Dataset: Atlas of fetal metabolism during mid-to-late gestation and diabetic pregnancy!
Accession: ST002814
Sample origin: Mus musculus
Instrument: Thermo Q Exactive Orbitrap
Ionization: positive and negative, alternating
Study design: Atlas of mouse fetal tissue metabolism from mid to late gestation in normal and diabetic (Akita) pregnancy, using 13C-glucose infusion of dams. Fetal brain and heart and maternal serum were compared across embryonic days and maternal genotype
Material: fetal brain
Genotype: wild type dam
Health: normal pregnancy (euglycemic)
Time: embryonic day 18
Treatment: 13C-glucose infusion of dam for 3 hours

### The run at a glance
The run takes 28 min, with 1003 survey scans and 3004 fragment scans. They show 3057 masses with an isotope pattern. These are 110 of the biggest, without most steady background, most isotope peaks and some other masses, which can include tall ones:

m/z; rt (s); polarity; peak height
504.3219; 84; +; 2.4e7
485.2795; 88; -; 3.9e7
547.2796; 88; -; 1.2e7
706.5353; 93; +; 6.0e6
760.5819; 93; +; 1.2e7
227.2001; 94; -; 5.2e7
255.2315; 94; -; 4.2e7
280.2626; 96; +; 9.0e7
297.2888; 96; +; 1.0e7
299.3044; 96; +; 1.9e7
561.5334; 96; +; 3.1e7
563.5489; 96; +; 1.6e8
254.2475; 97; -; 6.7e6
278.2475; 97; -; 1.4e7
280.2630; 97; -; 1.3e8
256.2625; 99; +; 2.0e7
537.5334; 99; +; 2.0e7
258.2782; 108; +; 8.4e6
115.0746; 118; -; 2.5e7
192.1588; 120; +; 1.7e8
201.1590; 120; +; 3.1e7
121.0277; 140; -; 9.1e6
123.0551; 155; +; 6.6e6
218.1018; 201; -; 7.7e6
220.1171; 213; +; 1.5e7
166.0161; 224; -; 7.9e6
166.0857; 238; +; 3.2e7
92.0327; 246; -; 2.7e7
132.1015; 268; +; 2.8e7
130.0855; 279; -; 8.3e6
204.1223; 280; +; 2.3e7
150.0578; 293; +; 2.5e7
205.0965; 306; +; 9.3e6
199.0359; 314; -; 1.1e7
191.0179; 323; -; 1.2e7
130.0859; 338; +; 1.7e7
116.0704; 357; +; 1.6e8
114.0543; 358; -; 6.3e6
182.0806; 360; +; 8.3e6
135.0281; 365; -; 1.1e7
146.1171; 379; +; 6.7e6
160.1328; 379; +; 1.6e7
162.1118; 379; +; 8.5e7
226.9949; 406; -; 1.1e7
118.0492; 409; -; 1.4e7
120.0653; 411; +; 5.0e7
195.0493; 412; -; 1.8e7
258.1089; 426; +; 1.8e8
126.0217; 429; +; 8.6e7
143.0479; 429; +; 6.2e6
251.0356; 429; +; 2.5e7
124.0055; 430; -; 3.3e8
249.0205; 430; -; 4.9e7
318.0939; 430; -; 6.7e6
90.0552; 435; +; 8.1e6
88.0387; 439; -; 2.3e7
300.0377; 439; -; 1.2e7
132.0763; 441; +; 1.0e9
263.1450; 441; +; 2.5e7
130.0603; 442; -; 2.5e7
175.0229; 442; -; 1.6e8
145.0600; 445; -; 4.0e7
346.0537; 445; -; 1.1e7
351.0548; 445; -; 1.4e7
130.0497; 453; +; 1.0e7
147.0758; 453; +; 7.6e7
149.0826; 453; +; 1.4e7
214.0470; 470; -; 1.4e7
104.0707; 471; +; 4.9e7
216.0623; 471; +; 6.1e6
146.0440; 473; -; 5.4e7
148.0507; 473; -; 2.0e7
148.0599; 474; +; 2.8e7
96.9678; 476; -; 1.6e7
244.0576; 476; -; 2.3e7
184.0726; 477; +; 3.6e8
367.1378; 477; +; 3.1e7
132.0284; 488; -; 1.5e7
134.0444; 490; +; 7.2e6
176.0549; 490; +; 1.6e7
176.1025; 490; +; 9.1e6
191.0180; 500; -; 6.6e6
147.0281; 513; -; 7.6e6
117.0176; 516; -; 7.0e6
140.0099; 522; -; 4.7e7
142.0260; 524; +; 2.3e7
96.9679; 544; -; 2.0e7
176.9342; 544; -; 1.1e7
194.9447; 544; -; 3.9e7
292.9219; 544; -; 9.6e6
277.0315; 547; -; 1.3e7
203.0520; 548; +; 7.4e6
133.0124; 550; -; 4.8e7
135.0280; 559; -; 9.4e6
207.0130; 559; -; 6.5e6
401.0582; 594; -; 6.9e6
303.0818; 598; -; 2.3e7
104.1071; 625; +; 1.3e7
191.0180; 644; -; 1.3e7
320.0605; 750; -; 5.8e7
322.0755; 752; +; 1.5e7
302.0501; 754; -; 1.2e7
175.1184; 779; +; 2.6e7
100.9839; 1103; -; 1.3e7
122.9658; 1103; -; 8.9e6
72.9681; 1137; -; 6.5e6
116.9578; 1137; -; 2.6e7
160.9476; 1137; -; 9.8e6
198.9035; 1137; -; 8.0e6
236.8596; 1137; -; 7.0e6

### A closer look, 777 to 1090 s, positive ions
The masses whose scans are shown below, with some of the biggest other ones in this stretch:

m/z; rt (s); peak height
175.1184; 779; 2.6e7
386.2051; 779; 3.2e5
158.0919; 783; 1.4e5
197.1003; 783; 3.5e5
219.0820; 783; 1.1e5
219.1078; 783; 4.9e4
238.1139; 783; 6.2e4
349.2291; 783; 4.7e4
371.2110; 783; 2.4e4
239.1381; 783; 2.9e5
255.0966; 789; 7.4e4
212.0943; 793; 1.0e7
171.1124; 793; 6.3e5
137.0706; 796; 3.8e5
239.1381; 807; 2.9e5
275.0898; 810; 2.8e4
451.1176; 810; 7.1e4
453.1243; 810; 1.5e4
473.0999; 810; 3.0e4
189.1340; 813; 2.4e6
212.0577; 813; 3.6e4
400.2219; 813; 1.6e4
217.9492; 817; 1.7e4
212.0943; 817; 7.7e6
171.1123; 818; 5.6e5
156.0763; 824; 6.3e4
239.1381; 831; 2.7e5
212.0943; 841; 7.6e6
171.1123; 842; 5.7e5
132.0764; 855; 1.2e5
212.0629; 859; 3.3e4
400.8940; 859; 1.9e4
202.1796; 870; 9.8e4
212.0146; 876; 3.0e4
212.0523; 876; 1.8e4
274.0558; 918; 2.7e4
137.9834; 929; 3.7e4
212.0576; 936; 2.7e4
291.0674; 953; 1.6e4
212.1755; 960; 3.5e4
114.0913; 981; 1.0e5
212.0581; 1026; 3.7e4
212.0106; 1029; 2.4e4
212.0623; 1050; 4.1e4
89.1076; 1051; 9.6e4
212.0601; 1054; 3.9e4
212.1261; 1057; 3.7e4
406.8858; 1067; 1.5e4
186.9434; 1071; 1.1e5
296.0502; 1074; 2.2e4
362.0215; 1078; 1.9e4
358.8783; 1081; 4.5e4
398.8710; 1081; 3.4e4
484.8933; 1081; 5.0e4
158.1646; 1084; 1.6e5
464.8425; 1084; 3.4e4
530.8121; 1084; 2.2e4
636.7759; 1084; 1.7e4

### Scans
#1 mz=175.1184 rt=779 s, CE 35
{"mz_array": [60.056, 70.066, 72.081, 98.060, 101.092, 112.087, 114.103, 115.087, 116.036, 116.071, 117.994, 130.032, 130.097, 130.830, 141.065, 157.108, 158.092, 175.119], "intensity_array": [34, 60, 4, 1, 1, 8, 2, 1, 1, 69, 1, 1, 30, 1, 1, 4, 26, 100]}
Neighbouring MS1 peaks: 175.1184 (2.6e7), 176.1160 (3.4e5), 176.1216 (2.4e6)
[M+H]+, C6H14N4O2, N=C(N)NCCCC(N)C(=O)O, Arginine [level 2]. Class: Organic acids and derivatives > Carboxylic acids and derivatives.
Peaks:
175.119: C6H15N4O2+ (precursor)
158.092: C6H12N3O2+ loss of NH3
157.108: C6H13N4O+ loss of H2O
130.097: C5H12N3O+ loss of CH3NO
116.071: C5H10NO2+ (piece *CCCC(N)C(=O)O)
115.087: C5H11N2O+ loss of CH4N2O
114.103: C5H12N3+ loss of CH3NO2
112.087: C5H10N3+ loss of CH5NO2
98.060: C5H8NO+ loss of CH7N3O
72.081: C4H10N+ loss of C2H5N3O2
70.066: C4H8N+ loss of C2H7N3O2

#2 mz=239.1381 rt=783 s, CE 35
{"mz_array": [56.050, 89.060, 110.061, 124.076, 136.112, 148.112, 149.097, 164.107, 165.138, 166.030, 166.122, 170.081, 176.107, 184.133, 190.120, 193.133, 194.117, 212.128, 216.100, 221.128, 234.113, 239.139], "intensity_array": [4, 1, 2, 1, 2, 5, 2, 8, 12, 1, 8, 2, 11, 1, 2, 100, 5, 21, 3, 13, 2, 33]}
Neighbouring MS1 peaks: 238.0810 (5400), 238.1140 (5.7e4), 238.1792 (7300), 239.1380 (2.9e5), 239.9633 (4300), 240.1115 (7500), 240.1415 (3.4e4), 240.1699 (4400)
Ion formula C12H19N2O3+; adduct and structure open. Likely class: Carboxylic acids and derivatives.
Peaks:
239.139: C12H19N2O3+ (precursor)
221.128: C12H17N2O2+ loss of H2O
212.128: C11H18NO3+ loss of HCN
194.117: C11H16NO2+ loss of CH3NO
193.133: C11H17N2O+ loss of CH2O2
176.107: C11H14NO+ loss of CH5NO2
166.122: C10H16NO+ loss of C2H3NO2
165.138: C10H17N2+ loss of C2H2O3
164.107: C10H14NO+ loss of C2H5NO2
148.112: C10H14N+ loss of C2H5NO3
56.050: C3H6N+ loss of C9H13NO3
Structure candidates for C12H18N2O3 [M+H]+, most likely first:
O=C(O)C1C2CNCC(C2)C2CCCC(=O)N21 (0.04)
2-amino-6-(2-formyl-5-methylpyrrol-1-yl)hexanoic acid, Cc1ccc(C=O)n1CCCCC(N)C(=O)O (in silico) (0.04)
O=C(O)C1CC2(CN1)CC1(CCCC1)NC2=O (0.03)
something else (0.89)

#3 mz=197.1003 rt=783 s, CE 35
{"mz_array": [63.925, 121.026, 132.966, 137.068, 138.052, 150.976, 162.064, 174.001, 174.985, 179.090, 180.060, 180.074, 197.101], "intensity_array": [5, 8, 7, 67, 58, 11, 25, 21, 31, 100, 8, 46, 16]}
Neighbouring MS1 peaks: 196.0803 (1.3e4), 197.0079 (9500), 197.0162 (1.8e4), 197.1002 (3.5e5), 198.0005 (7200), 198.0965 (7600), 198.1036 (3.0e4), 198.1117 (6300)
Comes out with scan 1, and the two masses fit one molecule, C6H14N4O2, as [M+H]+ there and [M+Na]+ here. C6H14N4O2, seen as [M+Na]+. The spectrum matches Arginine, N=C(N)NCCCC(N)C(=O)O (MSI level 2). (Organic acids and derivatives / Carboxylic acids and derivatives).
Peaks:
197.101: C6H14N4NaO2+ (precursor)
180.074: C6H11N3NaO2+ loss of NH3
179.090: C6H12N4NaO+ loss of H2O
138.052: C5H9NNaO2+ loss of CH5N3
137.068: C5H10N2NaO+ loss of CH4N2O

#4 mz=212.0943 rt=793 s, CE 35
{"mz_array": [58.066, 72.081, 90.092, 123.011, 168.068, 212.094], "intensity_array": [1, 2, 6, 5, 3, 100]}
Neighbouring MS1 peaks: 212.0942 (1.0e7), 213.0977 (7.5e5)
Ion formula C7H18NO4S+; adduct and structure open. Likely class: Organic sulfonic acids and derivatives.
Peaks:
212.094: C7H18NO4S+ (precursor)
168.068: C5H14NO3S+ loss of C2H4O
123.011: C3H7O3S+ loss of C4H11NO
90.092: C4H12NO+ loss of C3H6O3S
72.081: C4H10N+ loss of C3H8O4S
58.066: C3H8N+ loss of C4H10O4S

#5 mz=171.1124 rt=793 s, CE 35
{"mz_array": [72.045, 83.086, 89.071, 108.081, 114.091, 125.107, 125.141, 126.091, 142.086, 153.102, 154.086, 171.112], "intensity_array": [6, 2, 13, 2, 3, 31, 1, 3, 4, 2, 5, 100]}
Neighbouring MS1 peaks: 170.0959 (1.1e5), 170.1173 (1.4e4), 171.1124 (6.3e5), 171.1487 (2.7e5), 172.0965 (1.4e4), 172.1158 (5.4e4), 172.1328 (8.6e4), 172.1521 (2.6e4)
Ion formula C8H15N2O2+; adduct and structure open.
Peaks:
171.112: C8H15N2O2+ (precursor)
154.086: C8H12NO2+ loss of NH3
153.102: C8H13N2O+ loss of H2O
142.086: C7H12NO2+ loss of CH3N
126.091: C7H12NO+ loss of CH3NO
125.107: C7H13N2+ loss of CH2O2
114.091: C6H12NO+ loss of C2H3NO
108.081: C7H10N+ loss of CH5NO2
89.071: C3H9N2O+ loss of C5H6O
83.086: C6H11+ loss of C2H4N2O2
72.045: C3H6NO+ loss of C5H9NO
Structure candidates for C8H14N2O2 [M+H]+, most likely first:
1,5-diazecane-2,6-dione, O=C1CCCCNC(=O)CCN1 (0.10)
something else (0.90)

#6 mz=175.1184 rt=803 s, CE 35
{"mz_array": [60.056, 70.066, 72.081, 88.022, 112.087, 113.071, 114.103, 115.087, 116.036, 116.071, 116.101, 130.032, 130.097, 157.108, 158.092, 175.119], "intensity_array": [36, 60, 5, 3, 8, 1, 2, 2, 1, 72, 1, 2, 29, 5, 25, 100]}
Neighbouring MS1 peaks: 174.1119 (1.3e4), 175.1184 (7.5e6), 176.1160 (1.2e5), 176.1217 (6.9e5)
[M+H]+, C6H14N4O2, N=C(N)NCCCC(N)C(=O)O, Arginine [level 2]. Class: Organic acids and derivatives > Carboxylic acids and derivatives.
Peaks:
175.119: C6H15N4O2+ (precursor)
158.092: C6H12N3O2+ loss of NH3
157.108: C6H13N4O+ loss of H2O
130.097: C5H12N3O+ loss of CH3NO
116.071: C5H10NO2+ (piece *CCCC(N)C(=O)O)
115.087: C5H11N2O+ loss of CH4N2O
114.103: C5H12N3+ loss of CH3NO2
113.071: C5H9N2O+ loss of CH6N2O
112.087: C5H10N3+ loss of CH5NO2
72.081: C4H10N+ loss of C2H5N3O2
70.066: C4H8N+ loss of C2H7N3O2

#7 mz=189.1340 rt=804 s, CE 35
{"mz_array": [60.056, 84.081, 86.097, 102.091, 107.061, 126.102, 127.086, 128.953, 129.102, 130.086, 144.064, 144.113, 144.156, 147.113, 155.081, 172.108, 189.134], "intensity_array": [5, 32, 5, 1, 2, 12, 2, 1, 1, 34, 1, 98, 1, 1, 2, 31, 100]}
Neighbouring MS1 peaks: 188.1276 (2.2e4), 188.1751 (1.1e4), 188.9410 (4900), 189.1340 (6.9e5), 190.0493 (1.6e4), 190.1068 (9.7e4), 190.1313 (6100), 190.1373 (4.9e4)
Neutral formula C7H16N4O2 ([M+H]+); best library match Homoarginine, SMILES NC(N)=NCCCCC(N)C(=O)O. Class: Organic acids and derivatives > Carboxylic acids and derivatives.
Peaks:
189.134: C7H17N4O2+ (precursor)
172.108: C7H14N3O2+ loss of NH3
147.113: C6H15N2O2+ loss of CH2N2
144.113: C6H14N3O+ loss of CH3NO
130.086: C6H12NO2+ (piece *CCCCC(N)C(=O)O)
129.102: C6H13N2O+ loss of CH4N2O
127.086: C6H11N2O+ loss of CH6N2O
126.102: C6H12N3+ loss of CH5NO2
102.091: C5H12NO+ loss of C2H5N3O
86.097: C5H12N+ loss of C2H5N3O2
84.081: C5H10N+ loss of C2H7N3O2

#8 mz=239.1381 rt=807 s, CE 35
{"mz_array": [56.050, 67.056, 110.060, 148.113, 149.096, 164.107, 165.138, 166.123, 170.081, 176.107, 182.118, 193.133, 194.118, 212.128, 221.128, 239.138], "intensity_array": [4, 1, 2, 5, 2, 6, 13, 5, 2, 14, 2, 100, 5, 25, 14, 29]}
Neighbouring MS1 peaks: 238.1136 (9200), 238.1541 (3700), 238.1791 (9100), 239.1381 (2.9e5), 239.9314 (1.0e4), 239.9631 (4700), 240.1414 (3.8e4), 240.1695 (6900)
Ion formula C12H19N2O3+; adduct and structure open. Likely class: Carboxylic acids and derivatives.
Peaks:
239.138: C12H19N2O3+ (precursor)
221.128: C12H17N2O2+ loss of H2O
212.128: C11H18NO3+ loss of HCN
194.118: C11H16NO2+ loss of CH3NO
193.133: C11H17N2O+ loss of CH2O2
176.107: C11H14NO+ loss of CH5NO2
166.123: C10H16NO+ loss of C2H3NO2
165.138: C10H17N2+ loss of C2H2O3
164.107: C10H14NO+ loss of C2H5NO2
148.113: C10H14N+ loss of C2H5NO3
Structure candidates for C12H18N2O3 [M+H]+, most likely first:
O=C(O)C1C2CNCC(C2)C2CCCC(=O)N21 (0.04)
2-amino-6-(2-formyl-5-methylpyrrol-1-yl)hexanoic acid, Cc1ccc(C=O)n1CCCCC(N)C(=O)O (in silico) (0.04)
O=C(O)C1CC2(CN1)CC1(CCCC1)NC2=O (0.03)
something else (0.89)

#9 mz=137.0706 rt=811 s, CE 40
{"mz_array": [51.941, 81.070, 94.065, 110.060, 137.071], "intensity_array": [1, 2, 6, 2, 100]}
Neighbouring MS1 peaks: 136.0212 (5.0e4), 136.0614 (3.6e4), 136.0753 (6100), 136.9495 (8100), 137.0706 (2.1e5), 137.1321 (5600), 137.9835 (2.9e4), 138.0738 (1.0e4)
Ion formula C7H9N2O+; adduct and structure open.
Peaks:
137.071: C7H9N2O+ (precursor)
110.060: C6H8NO+ loss of HCN
94.065: C6H8N+ loss of HNCO
81.070: C6H9+ loss of CN2O

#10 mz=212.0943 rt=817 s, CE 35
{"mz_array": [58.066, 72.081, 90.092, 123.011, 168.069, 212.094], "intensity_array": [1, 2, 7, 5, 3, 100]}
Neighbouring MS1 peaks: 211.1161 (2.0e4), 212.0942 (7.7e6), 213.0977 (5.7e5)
Ion formula C7H18NO4S+; adduct and structure open. Likely class: Organic sulfonic acids and derivatives.
Peaks:
212.094: C7H18NO4S+ (precursor)
168.069: C5H14NO3S+ loss of C2H4O
123.011: C3H7O3S+ loss of C4H11NO
90.092: C4H12NO+ loss of C3H6O3S
72.081: C4H10N+ loss of C3H8O4S
58.066: C3H8N+ loss of C4H10O4S

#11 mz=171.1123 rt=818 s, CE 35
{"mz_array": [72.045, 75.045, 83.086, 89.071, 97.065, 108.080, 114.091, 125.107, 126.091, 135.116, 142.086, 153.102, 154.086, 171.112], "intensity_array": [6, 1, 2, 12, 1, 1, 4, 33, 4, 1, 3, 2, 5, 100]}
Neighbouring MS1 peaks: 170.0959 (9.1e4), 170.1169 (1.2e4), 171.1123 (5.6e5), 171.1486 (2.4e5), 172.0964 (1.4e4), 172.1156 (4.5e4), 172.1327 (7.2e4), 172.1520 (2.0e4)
Ion formula C8H15N2O2+; adduct and structure open.
Peaks:
171.112: C8H15N2O2+ (precursor)
154.086: C8H12NO2+ loss of NH3
153.102: C8H13N2O+ loss of H2O
142.086: C7H12NO2+ loss of CH3N
126.091: C7H12NO+ loss of CH3NO
125.107: C7H13N2+ loss of CH2O2
114.091: C6H12NO+ loss of C2H3NO
108.080: C7H10N+ loss of CH5NO2
89.071: C3H9N2O+ loss of C5H6O
83.086: C6H11+ loss of C2H4N2O2
72.045: C3H6NO+ loss of C5H9NO
Structure candidates for C8H14N2O2 [M+H]+, most likely first:
1,5-diazecane-2,6-dione, O=C1CCCCNC(=O)CCN1 (0.10)
something else (0.90)

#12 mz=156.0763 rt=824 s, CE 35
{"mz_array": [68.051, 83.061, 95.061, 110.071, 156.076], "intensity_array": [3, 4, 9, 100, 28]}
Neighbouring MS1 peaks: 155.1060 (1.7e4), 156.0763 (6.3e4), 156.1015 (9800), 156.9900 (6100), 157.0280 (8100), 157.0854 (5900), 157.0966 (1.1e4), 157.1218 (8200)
[M+H]+ of C6H9N3O2: histidine, NC(Cc1c[nH]cn1)C(=O)O. Likely class: Carboxylic acids and derivatives.
Peaks:
156.076: C6H10N3O2+ (precursor)
110.071: C5H8N3+ histidine immonium
95.061: C5H7N2+ loss of CH3NO2
83.061: C4H7N2+ (piece *Cc1c[nH]cn1)
Structure candidates for C6H9N3O2 [M+H]+, most likely first:
histidine, NC(Cc1c[nH]cn1)C(=O)O (0.95)
something else (0.05)

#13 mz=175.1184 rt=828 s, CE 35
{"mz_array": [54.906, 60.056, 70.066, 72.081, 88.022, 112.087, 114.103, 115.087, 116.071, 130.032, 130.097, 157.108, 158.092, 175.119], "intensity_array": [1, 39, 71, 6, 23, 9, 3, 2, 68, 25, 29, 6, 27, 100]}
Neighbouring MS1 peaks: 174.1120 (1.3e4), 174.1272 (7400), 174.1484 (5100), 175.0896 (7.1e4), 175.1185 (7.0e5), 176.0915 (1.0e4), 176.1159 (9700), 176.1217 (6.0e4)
[M+H]+, C6H14N4O2, C(=O)(O)C(N)CCCNC(=N)N, Arginine [level 2]. Belongs to Organic acids and derivatives > Carboxylic acids and derivatives.
Peaks:
175.119: C6H15N4O2+ (precursor)
158.092: C6H12N3O2+ loss of NH3
157.108: C6H13N4O+ loss of H2O
130.097: C5H12N3O+ loss of CH3NO
116.071: C5H10NO2+ (piece *CCCC(N)C(=O)O)
115.087: C5H11N2O+ loss of CH4N2O
114.103: C5H12N3+ loss of CH3NO2
112.087: C5H10N3+ loss of CH5NO2
72.081: C4H10N+ loss of C2H5N3O2
70.066: C4H8N+ loss of C2H7N3O2

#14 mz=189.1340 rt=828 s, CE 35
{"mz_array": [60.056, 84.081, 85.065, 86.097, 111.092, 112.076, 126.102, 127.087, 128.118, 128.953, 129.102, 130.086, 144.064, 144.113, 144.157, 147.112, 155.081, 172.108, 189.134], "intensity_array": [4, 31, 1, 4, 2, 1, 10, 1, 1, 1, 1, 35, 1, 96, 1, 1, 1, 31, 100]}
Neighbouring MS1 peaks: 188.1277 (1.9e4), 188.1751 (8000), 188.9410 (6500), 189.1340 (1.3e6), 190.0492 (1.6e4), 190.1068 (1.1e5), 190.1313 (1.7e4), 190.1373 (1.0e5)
Putatively Homoarginine (C7H16N4O2, [M+H]+): NC(N)=NCCCCC(N)C(=O)O. Compound class: Organic acids and derivatives > Carboxylic acids and derivatives.
Peaks:
189.134: C7H17N4O2+ (precursor)
172.108: C7H14N3O2+ loss of NH3
147.112: C6H15N2O2+ loss of CH2N2
144.113: C6H14N3O+ loss of CH3NO
130.086: C6H12NO2+ (piece *CCCCC(N)C(=O)O)
129.102: C6H13N2O+ loss of CH4N2O
128.118: C6H14N3+ loss of CH3NO2
127.087: C6H11N2O+ loss of CH6N2O
126.102: C6H12N3+ loss of CH5NO2
112.076: C6H10NO+ loss of CH7N3O
111.092: C6H11N2+ loss of CH6N2O2
86.097: C5H12N+ loss of C2H5N3O2
85.065: C5H9O+ loss of C2H8N4O
84.081: C5H10N+ loss of C2H7N3O2

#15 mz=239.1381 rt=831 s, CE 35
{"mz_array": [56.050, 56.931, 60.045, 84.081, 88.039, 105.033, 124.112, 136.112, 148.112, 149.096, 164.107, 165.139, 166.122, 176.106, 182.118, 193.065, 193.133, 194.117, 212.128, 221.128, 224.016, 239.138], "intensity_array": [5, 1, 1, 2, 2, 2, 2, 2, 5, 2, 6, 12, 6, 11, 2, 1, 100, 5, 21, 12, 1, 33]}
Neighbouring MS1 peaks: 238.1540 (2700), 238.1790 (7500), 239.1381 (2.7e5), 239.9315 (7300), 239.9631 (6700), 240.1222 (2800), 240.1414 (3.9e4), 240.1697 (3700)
Ion formula C12H19N2O3+; adduct and structure open. Likely class: Carboxylic acids and derivatives.
Peaks:
239.138: C12H19N2O3+ (precursor)
221.128: C12H17N2O2+ loss of H2O
212.128: C11H18NO3+ loss of HCN
194.117: C11H16NO2+ loss of CH3NO
193.133: C11H17N2O+ loss of CH2O2
176.106: C11H14NO+ loss of CH5NO2
166.122: C10H16NO+ loss of C2H3NO2
165.139: C10H17N2+ loss of C2H2O3
164.107: C10H14NO+ loss of C2H5NO2
148.112: C10H14N+ loss of C2H5NO3
56.050: C3H6N+ loss of C9H13NO3
Structure candidates for C12H18N2O3 [M+H]+, most likely first:
O=C(O)C1C2CNCC(C2)C2CCCC(=O)N21 (0.04)
2-amino-6-(2-formyl-5-methylpyrrol-1-yl)hexanoic acid, Cc1ccc(C=O)n1CCCCC(N)C(=O)O (in silico) (0.04)
O=C(O)C1CC2(CN1)CC1(CCCC1)NC2=O (0.03)
something else (0.89)

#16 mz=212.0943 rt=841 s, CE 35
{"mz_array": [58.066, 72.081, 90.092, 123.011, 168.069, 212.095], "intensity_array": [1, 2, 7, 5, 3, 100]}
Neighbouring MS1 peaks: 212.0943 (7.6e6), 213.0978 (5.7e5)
Ion formula C7H18NO4S+; adduct and structure open. Likely class: Organic sulfonic acids and derivatives.
Peaks:
212.095: C7H18NO4S+ (precursor)
168.069: C5H14NO3S+ loss of C2H4O
123.011: C3H7O3S+ loss of C4H11NO
90.092: C4H12NO+ loss of C3H6O3S
72.081: C4H10N+ loss of C3H8O4S
58.066: C3H8N+ loss of C4H10O4S

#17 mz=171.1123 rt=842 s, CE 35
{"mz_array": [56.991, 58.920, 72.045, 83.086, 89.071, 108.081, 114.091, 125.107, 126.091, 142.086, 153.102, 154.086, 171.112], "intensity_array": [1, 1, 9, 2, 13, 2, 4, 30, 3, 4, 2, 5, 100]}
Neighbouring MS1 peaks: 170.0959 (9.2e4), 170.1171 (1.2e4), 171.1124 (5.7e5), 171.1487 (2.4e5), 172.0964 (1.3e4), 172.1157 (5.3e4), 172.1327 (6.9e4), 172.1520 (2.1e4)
Ion formula C8H15N2O2+; adduct and structure open.
Peaks:
171.112: C8H15N2O2+ (precursor)
154.086: C8H12NO2+ loss of NH3
153.102: C8H13N2O+ loss of H2O
142.086: C7H12NO2+ loss of CH3N
126.091: C7H12NO+ loss of CH3NO
125.107: C7H13N2+ loss of CH2O2
114.091: C6H12NO+ loss of C2H3NO
108.081: C7H10N+ loss of CH5NO2
89.071: C3H9N2O+ loss of C5H6O
83.086: C6H11+ loss of C2H4N2O2
72.045: C3H6NO+ loss of C5H9NO
Structure candidates for C8H14N2O2 [M+H]+, most likely first:
1,5-diazecane-2,6-dione, O=C1CCCCNC(=O)CCN1 (0.10)
something else (0.90)

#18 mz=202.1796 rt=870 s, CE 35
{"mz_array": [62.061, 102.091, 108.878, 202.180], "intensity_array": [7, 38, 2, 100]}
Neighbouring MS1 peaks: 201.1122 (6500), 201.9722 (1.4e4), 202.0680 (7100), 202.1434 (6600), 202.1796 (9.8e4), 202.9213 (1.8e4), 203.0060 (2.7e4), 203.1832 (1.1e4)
Ion formula C11H24NO2+; adduct and structure open.
Peaks:
202.180: C11H24NO2+ (precursor)
102.091: C5H12NO+ loss of C6H12O
62.061: C2H8NO+ loss of C9H16O
Structure candidates for C11H23NO2 [M+H]+, most likely first:
4-Hydroxy-1-(2-hydroxyethyl)-2,2,6,6-tetramethylpiperidine, CC1(C)CC(O)CC(C)(C)N1CCO (0.23)
something else (0.77)

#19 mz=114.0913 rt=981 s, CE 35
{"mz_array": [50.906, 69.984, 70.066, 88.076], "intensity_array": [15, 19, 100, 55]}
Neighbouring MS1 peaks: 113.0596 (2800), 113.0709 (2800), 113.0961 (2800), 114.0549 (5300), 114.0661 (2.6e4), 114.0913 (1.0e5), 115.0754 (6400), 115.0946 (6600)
Ion formula C6H12NO+; adduct and structure open.
Peaks:
88.076: C4H10NO+ loss of C2H2
70.066: C4H8N+ loss of C2H4O
Structure candidates for C6H11NO [M+H]+, most likely first:
2,4,5-trimethyl-2,5-dihydro-1,3-oxazole, CC1=NC(C)OC1C (0.31)
something else (0.69)

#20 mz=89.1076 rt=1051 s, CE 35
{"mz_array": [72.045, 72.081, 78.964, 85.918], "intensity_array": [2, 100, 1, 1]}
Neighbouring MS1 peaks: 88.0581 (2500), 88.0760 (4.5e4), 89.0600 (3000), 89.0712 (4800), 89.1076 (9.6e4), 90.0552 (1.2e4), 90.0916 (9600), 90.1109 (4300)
Ion formula C4H13N2+; adduct and structure open. Likely class: Organonitrogen compounds.
Peaks:
72.081: C4H10N+ loss of NH3
Structure candidates for C4H12N2 [M+H]+, most likely first:
Putrescine, NCCCCN (0.07)
1,1-Dimethylethylenediamine, CN(C)CCN (0.04)
N'-methylpropane-1,3-diamine, CNCCCN (0.03)
something else (0.86)

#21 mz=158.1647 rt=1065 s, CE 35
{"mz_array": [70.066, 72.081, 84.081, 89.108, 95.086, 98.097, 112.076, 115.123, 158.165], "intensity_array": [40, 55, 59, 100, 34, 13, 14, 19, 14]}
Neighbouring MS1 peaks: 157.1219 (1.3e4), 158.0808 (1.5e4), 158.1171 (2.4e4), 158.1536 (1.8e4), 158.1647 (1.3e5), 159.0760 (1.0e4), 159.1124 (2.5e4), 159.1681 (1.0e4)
C8H20N3+; most likely C8H19N3 as [M+H]+. No structure assigned. Likely class: Organonitrogen compounds.
Peaks:
158.165: C8H20N3+ (precursor)
115.123: C6H15N2+ loss of C2H5N
98.097: C6H12N+ loss of C2H8N2
89.108: C4H13N2+ loss of C4H7N
84.081: C5H10N+ loss of C3H10N2
72.081: C4H10N+ loss of C4H10N2
70.066: C4H8N+ loss of C4H12N2
Structure candidates for C8H19N3 [M+H]+, most likely first:
NCC=CCNCCCCN (in silico) (0.15)
CNCCCNCC=CCN (in silico) (0.03)
something else (0.82)

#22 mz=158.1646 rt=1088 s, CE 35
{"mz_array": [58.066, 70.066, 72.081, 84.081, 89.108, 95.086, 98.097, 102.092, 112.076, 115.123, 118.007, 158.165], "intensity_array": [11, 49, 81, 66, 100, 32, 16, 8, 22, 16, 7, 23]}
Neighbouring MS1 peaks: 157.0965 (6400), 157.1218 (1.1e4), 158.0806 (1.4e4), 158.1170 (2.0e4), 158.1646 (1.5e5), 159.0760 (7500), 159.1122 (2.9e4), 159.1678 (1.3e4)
C8H20N3+; most likely C8H19N3 as [M+H]+. No structure assigned. Likely class: Organonitrogen compounds.
Peaks:
158.165: C8H20N3+ (precursor)
115.123: C6H15N2+ loss of C2H5N
98.097: C6H12N+ loss of C2H8N2
89.108: C4H13N2+ loss of C4H7N
84.081: C5H10N+ loss of C3H10N2
72.081: C4H10N+ loss of C4H10N2
70.066: C4H8N+ loss of C4H12N2
58.066: C3H8N+ loss of C5H12N2
Structure candidates for C8H19N3 [M+H]+, most likely first:
NCC=CCNCCCCN (in silico) (0.15)
CNCCCNCC=CCN (in silico) (0.03)
something else (0.82)

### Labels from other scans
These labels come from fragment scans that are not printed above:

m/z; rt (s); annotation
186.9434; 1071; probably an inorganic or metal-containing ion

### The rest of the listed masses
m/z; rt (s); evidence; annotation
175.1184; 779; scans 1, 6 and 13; putatively Arginine, C6H14N4O2 [M+H]+
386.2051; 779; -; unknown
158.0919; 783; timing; probably [M+H-NH3]+ of the molecule that gives 175.1184 (putatively Arginine)
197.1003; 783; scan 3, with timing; probably [M+Na]+ of the molecule that gives 175.1184 (putatively Arginine)
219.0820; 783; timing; probably [M+2Na-H]+ of the molecule that gives 175.1184 (putatively Arginine)
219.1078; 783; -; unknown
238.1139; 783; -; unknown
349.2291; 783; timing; probably [2M+H]+ of the molecule that gives 175.1184 (putatively Arginine)
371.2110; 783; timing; probably [2M+Na]+ of the molecule that gives 175.1184 (putatively Arginine)
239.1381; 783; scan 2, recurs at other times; C12H19N2O3+ (perhaps background, or a peak's tail)
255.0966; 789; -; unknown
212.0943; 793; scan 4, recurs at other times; C7H18NO4S+ (perhaps background, or a peak's tail)
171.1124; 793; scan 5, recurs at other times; C8H15N2O2+ (perhaps background, or a peak's tail)
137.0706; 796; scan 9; C7H9N2O+
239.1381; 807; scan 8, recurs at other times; C12H19N2O3+ (perhaps background, or a peak's tail)
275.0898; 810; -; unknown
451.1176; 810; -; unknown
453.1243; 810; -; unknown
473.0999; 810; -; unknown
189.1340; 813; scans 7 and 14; putatively Homoarginine, C7H16N4O2 [M+H]+
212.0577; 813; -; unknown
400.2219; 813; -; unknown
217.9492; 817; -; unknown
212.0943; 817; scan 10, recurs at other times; C7H18NO4S+ (perhaps background, or a peak's tail)
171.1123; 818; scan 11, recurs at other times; C8H15N2O2+ (perhaps background, or a peak's tail)
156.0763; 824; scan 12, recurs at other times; histidine, C6H9N3O2 [M+H]+ (perhaps background, or a peak's tail)
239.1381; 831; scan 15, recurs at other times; C12H19N2O3+ (perhaps background, or a peak's tail)
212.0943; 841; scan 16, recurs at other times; C7H18NO4S+ (perhaps background, or a peak's tail)
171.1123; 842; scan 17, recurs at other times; C8H15N2O2+ (perhaps background, or a peak's tail)
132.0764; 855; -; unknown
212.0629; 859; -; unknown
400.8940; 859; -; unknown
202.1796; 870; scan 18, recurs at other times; C11H24NO2+ (perhaps background, or a peak's tail)
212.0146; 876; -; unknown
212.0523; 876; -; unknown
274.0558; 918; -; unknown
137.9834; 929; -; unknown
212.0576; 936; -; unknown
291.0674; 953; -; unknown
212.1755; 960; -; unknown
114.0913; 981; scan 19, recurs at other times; C6H12NO+ (perhaps background, or a peak's tail)
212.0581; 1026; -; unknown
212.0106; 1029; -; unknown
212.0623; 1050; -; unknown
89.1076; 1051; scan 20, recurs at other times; C4H13N2+ (perhaps background, or a peak's tail)
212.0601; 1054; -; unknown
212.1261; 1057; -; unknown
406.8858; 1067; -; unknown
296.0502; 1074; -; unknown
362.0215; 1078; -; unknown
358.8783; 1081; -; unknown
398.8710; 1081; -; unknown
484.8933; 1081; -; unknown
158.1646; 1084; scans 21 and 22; probably C8H19N3 [M+H]+
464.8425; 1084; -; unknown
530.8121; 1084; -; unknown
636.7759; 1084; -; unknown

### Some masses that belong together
- At 779 s, 6 masses probably come from one molecule, putatively Arginine (C6H14N4O2): 175.1184 [M+H]+, 197.1003 [M+Na]+, 219.0820 [M+2Na-H]+, 349.2291 [2M+H]+, 371.2110 [2M+Na]+ and 158.0919 [M+H-NH3]+.